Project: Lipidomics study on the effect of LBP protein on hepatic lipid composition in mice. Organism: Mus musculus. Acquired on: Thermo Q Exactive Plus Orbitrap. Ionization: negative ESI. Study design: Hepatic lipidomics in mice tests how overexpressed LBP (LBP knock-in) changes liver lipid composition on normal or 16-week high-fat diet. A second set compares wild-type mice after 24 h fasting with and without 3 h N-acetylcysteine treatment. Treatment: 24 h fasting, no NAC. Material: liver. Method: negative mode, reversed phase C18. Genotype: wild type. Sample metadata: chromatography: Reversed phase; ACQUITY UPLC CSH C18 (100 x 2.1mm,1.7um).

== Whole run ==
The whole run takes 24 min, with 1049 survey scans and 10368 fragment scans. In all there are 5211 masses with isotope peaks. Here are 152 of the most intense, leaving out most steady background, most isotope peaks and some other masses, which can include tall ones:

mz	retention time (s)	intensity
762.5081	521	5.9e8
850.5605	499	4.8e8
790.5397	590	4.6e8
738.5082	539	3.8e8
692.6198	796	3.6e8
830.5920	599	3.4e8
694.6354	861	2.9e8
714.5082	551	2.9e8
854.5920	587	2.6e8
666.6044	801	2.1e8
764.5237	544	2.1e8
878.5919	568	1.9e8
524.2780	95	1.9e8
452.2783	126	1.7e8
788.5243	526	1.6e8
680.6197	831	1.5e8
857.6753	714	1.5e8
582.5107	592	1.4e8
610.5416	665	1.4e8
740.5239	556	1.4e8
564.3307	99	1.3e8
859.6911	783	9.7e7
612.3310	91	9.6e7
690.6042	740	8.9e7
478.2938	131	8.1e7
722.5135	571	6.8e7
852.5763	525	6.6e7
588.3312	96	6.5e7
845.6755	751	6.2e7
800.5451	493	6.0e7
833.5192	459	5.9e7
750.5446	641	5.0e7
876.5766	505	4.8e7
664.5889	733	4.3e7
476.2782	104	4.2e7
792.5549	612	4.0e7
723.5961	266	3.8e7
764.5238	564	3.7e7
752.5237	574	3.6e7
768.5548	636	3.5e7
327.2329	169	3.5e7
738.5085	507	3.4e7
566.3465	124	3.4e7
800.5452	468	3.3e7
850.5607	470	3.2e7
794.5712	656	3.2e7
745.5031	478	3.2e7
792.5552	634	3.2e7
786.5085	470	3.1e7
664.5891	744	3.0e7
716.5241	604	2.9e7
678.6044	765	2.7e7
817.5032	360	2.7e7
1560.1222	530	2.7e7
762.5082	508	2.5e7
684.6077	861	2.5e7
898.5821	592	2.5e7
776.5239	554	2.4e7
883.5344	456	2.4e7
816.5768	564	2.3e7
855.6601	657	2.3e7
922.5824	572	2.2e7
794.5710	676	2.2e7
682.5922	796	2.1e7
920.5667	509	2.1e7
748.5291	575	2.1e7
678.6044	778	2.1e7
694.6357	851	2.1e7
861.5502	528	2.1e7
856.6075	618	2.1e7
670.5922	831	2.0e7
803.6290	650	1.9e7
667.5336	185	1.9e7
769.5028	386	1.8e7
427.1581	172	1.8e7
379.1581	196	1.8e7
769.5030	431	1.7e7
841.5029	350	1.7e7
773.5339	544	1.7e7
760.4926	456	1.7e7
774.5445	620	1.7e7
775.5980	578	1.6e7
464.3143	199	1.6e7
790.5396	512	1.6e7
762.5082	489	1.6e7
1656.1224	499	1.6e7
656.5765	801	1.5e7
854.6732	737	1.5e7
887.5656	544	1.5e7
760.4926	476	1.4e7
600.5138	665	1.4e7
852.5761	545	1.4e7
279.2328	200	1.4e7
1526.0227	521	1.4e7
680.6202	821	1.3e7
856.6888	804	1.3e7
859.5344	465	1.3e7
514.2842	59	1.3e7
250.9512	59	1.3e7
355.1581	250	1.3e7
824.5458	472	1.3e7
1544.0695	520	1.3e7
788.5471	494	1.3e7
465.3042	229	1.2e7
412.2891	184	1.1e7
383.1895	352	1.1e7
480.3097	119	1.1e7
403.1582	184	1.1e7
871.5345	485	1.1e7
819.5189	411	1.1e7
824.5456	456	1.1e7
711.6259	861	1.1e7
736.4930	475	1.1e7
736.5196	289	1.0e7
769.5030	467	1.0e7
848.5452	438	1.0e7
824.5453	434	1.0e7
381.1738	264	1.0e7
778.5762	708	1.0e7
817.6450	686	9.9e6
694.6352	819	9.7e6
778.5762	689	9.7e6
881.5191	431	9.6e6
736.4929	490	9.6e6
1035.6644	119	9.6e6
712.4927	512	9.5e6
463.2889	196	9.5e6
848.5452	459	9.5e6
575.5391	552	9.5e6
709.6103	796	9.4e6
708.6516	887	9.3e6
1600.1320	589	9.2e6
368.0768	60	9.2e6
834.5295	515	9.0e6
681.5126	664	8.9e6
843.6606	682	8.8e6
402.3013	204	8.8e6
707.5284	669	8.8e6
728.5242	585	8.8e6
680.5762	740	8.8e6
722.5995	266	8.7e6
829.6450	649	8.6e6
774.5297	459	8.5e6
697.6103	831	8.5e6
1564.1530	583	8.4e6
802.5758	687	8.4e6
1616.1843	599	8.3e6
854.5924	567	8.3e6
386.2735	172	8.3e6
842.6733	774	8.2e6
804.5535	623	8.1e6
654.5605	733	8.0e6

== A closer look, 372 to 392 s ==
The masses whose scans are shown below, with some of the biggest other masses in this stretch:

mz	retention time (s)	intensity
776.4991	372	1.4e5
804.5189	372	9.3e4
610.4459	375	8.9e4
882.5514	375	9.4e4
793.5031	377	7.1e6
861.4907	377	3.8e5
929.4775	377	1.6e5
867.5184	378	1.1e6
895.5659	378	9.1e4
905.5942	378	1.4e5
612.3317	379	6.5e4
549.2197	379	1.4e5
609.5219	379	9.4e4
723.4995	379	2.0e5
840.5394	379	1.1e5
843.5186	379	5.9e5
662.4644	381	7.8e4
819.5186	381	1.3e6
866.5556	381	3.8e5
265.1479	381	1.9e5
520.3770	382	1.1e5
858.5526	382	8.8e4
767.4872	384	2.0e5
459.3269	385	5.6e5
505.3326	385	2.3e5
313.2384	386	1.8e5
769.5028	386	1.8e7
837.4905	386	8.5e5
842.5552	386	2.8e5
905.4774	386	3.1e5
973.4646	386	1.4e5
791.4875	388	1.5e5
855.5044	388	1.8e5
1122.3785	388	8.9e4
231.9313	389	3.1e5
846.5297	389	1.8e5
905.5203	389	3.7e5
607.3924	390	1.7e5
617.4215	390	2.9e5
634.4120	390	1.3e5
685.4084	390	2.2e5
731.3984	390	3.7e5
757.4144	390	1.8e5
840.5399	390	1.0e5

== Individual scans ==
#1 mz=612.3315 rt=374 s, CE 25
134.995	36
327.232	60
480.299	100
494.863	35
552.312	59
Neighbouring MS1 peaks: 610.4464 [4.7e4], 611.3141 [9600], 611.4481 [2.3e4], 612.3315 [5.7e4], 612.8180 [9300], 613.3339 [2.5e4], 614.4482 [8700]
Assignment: Fragments are those of a lysophosphatidylcholine. Mass fits LPC 22:6, C30H50NO7P, as [M+HCOO]-.
Peak assignments:
  327.232 C22H31O2-

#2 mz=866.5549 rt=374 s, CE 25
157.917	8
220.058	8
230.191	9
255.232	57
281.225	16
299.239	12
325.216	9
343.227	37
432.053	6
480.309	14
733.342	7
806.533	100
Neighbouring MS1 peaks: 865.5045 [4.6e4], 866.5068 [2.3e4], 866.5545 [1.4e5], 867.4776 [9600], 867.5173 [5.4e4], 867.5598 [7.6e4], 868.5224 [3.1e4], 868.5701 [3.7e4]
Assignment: [M+HCOO]- of PC 38:6;O, C46H80NO9P. (p = 0.94).
Peak assignments:
  806.533 C45H77NO9P-
  480.309 C23H47NO7P-
  343.227 C22H31O3-
  281.225 C14H34O3P-
  255.232 C16H31O2-
  230.191 C16H24N-

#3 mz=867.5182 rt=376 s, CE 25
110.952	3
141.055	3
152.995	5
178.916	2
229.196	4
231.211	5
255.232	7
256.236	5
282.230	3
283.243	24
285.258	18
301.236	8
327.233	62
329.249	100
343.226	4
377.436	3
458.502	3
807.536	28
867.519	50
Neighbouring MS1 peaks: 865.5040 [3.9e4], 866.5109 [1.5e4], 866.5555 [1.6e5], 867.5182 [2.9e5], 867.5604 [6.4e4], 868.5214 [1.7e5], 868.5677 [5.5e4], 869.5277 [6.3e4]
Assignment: Lipid: PG 22:5_22:6 (C50H77O10P, [M-H]-).
Peak assignments:
  867.519 precursor
  329.249 C22H33O2-
  327.233 C22H31O2-
  285.258 C21H33-
  283.243 C21H31-
  255.232 C16H31O2-
  231.211 C17H27-
  152.995 C3H6O5P-

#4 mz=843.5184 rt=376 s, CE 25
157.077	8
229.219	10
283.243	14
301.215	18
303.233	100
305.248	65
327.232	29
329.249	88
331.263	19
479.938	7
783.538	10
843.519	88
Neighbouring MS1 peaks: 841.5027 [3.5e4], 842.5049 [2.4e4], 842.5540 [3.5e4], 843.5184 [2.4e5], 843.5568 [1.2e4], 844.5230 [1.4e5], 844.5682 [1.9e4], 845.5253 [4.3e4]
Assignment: C48H77O10P, [M-H]-: PG 42:9 or an isomer (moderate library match).
Peak assignments:
  843.519 precursor
  331.263 C22H35O2-
  329.249 C22H33O2-
  327.232 C22H31O2-
  305.248 C20H33O2-
  303.233 C20H31O2-
  283.243 C21H31-

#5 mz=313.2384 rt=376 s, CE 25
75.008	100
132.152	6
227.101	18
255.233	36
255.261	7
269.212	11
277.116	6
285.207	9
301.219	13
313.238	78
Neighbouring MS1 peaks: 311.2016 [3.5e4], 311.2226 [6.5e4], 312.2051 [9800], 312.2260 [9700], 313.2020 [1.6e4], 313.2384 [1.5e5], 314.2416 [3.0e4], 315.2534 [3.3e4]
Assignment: Likely formula C18H34O4 ([M-H]-, ion C18H33O4-).

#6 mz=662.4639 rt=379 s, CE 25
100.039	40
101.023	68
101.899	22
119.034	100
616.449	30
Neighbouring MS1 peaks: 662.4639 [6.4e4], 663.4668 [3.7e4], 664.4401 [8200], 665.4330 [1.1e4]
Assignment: Best ion formula, uncertain: C38H64NO8-. A better scan would help confirm this.

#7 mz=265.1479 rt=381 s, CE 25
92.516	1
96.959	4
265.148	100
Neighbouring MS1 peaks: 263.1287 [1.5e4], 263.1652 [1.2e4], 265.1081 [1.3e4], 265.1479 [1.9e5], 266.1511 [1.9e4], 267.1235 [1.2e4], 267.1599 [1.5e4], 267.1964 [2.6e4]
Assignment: The ion is C12H25O4S-. A better scan would help confirm this.

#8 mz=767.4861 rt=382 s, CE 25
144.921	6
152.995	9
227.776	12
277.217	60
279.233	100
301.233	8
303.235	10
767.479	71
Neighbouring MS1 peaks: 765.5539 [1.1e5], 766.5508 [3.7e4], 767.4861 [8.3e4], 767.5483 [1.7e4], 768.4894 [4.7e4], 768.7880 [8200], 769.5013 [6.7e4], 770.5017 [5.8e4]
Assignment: phosphatidylglycerol (or its isomer BMP); PG 18:2_18:3; C42H73O10P; [M-H]-.
Peak assignments:
  767.479 precursor
  279.233 C18H31O2-
  277.217 C18H29O2-
  152.995 C3H6O5P-

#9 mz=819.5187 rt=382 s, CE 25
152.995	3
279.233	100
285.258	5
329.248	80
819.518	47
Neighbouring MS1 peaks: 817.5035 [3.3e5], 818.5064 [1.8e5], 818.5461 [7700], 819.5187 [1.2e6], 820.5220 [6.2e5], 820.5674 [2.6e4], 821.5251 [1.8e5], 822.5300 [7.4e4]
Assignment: The fragments point to phosphatidylglycerol (or its isomer BMP): PG 18:2_22:5, C46H77O10P, [M-H]-.
Peak assignments:
  819.518 precursor
  329.248 C22H33O2-
  285.258 C21H33-
  279.233 C18H31O2-

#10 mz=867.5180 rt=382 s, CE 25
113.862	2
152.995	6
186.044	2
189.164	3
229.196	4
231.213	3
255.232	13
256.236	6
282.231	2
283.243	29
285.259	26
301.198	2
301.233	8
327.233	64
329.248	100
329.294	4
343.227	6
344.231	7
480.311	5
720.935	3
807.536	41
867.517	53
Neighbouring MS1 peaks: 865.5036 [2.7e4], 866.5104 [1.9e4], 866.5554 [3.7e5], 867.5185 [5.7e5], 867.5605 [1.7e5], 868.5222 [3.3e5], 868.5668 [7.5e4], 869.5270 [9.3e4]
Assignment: Level 3: PG 22:5_22:6 | C50H77O10P | [M-H]-.
Peak assignments:
  867.517 precursor
  343.227 C22H31O3-
  329.248 C22H33O2-
  327.233 C22H31O2-
  285.259 C21H33-
  283.243 C21H31-
  255.232 C16H31O2-
  229.196 C17H25-
  152.995 C3H6O5P-

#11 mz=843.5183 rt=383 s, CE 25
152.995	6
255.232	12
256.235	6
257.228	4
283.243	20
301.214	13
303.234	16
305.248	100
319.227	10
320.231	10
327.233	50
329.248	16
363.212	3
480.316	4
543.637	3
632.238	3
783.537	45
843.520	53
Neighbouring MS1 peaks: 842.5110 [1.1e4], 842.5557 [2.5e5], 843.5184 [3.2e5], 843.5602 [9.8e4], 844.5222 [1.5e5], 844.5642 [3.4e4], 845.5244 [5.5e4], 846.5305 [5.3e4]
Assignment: The fragments point to phosphatidylglycerol (or its isomer BMP): PG 20:3_22:6, C48H77O10P, [M-H]-.
Peak assignments:
  843.520 precursor
  329.248 C22H33O2-
  327.233 C22H31O2-
  319.227 C20H31O3-
  305.248 C20H33O2-
  303.234 C20H31O2-
  283.243 C21H31-
  255.232 C16H31O2-
  152.995 C3H6O5P-

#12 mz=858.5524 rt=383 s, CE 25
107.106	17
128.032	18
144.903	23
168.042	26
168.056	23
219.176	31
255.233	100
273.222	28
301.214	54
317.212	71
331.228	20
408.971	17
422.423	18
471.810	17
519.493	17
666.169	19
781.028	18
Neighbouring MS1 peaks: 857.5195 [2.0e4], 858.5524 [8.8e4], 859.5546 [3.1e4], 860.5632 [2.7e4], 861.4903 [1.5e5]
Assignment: Likely the lipid PC 36:4;O2 (C44H80NO10P, [M+HCOO]-). A better scan would help confirm this. (p = 0.77).
Peak assignments:
  519.493 C38H63-
  331.228 C21H31O3-
  317.212 C20H29O3-
  273.222 C19H29O-
  255.233 C16H31O2-
  219.176 C15H23O-
  168.042 C8H8O4-•

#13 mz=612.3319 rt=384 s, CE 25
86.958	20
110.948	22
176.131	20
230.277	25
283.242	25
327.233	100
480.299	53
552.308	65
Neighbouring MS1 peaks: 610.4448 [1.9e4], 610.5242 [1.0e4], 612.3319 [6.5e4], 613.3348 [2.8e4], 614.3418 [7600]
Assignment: lysophosphatidylcholine; LPC 22:6; C30H50NO7P; [M+HCOO]-.
Peak assignments:
  552.308 C29H47NO7P-
  327.233 C22H31O2-
  283.242 C21H31-

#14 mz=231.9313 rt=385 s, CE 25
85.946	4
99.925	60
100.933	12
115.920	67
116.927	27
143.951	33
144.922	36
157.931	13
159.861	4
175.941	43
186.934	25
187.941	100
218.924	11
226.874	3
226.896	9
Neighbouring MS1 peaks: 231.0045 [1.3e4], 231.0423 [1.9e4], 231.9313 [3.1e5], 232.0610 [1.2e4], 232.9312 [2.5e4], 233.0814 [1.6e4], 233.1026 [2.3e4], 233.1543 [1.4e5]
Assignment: Likely inorganic or metal-containing ion. (p = 0.80)

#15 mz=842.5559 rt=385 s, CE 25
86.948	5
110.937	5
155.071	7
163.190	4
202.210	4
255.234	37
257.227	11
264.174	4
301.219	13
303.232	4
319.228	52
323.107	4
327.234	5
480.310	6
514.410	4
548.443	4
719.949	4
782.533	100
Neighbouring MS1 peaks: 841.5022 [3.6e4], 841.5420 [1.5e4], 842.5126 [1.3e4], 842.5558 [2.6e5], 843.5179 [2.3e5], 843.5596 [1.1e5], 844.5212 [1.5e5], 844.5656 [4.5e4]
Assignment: [M+HCOO]- of PC 36:4;O, C44H80NO9P. (p = 0.93).
Peak assignments:
  782.533 C43H77NO9P-
  480.310 C23H47NO7P-
  319.228 C20H31O3-
  303.232 C20H31O2-
  257.227 C19H29-
  155.071 C8H11O3-

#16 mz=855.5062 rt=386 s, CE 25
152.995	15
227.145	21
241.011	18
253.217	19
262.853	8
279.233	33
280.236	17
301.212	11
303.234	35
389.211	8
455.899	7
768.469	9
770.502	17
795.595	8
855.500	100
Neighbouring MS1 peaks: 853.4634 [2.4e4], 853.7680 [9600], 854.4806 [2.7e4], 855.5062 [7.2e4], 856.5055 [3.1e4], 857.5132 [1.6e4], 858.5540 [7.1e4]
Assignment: Level 3: PI 16:1_20:4 | C45H77O13P | [M-H]-.
Peak assignments:
  855.500 precursor
  389.211 C26H29O3-
  303.234 C20H31O2-
  279.233 C18H31O2-
  253.217 C16H29O2-
  241.011 C6H10O8P-
  227.145 C16H19O-
  152.995 C3H6O5P-

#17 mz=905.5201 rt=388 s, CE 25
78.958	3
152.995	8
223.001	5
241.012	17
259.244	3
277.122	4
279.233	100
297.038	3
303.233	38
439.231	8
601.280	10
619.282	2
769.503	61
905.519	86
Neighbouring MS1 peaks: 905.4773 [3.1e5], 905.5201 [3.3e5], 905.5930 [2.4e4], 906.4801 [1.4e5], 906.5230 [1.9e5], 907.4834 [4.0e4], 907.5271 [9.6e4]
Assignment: Likely formula C49H79O13P ([M-H]-, ion C49H78O13P-). (p = 0.95).
Peak assignments:
  905.519 precursor
  769.503 C42H74O10P-
  303.233 C20H31O2-
  279.233 C18H31O2-
  241.012 C6H10O8P-
  223.001 C6H8O7P-
  152.995 C3H6O5P-

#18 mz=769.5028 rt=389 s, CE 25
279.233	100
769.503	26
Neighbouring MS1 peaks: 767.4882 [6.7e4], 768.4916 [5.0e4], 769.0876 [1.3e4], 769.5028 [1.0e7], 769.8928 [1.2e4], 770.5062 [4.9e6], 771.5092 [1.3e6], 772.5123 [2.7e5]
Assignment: Likely formula C42H75O10P ([M-H]-, ion C42H74O10P-). (p = 1.00).
Peak assignments:
  769.503 precursor
  279.233 C18H31O2-

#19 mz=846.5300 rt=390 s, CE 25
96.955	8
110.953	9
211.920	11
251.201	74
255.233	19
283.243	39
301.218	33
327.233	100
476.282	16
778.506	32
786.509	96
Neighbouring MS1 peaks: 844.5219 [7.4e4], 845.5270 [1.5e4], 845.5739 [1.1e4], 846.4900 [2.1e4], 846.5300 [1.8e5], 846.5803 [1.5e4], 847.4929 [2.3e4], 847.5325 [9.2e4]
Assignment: [M+HCOO]- of PC 16:2_22:6, C46H76NO8P (rule-based lipid annotation).
Peak assignments:
  786.509 C45H73NO8P-
  327.233 C22H31O2-
  283.243 C21H31-
  255.233 C16H31O2-
  251.201 C16H27O2-

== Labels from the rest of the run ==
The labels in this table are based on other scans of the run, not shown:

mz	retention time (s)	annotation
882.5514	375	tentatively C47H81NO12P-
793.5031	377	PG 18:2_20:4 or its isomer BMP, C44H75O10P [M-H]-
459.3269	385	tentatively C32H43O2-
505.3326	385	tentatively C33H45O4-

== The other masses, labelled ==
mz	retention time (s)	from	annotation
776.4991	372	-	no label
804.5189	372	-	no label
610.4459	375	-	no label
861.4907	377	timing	probably [M-H+HCOONa]- of the molecule that gives 793.5031 (PG 18:2_20:4 or its isomer BMP)
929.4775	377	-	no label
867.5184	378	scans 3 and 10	PG 22:5_22:6 or its isomer BMP, C50H77O10P [M-H]-
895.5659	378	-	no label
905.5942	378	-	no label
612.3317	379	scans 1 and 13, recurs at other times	LPC 22:6, C30H50NO7P [M+HCOO]- (perhaps background, or a peak's tail)
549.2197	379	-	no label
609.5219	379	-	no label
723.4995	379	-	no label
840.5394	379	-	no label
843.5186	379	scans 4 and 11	PG 20:3_22:6 or its isomer BMP, C48H77O10P [M-H]-
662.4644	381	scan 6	tentatively C38H64NO8-
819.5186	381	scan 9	PG 18:2_22:5 or its isomer BMP, C46H77O10P [M-H]-
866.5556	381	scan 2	PC 38:6;O, C46H80NO9P [M+HCOO]-
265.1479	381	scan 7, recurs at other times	probably C12H25O4S- (perhaps background, or a peak's tail)
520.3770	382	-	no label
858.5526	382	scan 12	likely PC 36:4;O2, C44H80NO10P [M+HCOO]-
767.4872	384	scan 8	PG 18:2_18:3 or its isomer BMP, C42H73O10P [M-H]-
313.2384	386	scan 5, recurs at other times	probably C18H34O4 [M-H]- (perhaps background, or a peak's tail)
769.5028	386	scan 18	probably C42H75O10P [M-H]-
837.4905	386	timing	probably [M-H+HCOONa]- of the molecule that gives 769.5028 (C42H75O10P)
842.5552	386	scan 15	PC 36:4;O, C44H80NO9P [M+HCOO]-
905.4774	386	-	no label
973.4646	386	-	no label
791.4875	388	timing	probably [M+Na-2H]- of the molecule that gives 769.5028 (C42H75O10P)
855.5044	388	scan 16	PI 16:1_20:4, C45H77O13P [M-H]-
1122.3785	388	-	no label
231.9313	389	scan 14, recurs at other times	probably an inorganic or metal-containing ion (perhaps background, or a peak's tail)
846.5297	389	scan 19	PC 16:2_22:6, C46H76NO8P [M+HCOO]-
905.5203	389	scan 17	probably C49H79O13P [M-H]-
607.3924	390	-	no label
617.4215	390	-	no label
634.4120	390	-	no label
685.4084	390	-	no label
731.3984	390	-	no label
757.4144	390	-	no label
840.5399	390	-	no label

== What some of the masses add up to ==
- At 377 s, 2 masses probably come from one molecule, PG 18:2_20:4 or its isomer BMP (C44H75O10P): 793.5031 [M-H]- and 861.4907 [M-H+HCOONa]-.
- At 386 s, 3 masses probably come from one molecule, C42H75O10P: 769.5028 [M-H]-, 791.4875 [M+Na-2H]- and 837.4905 [M-H+HCOONa]-.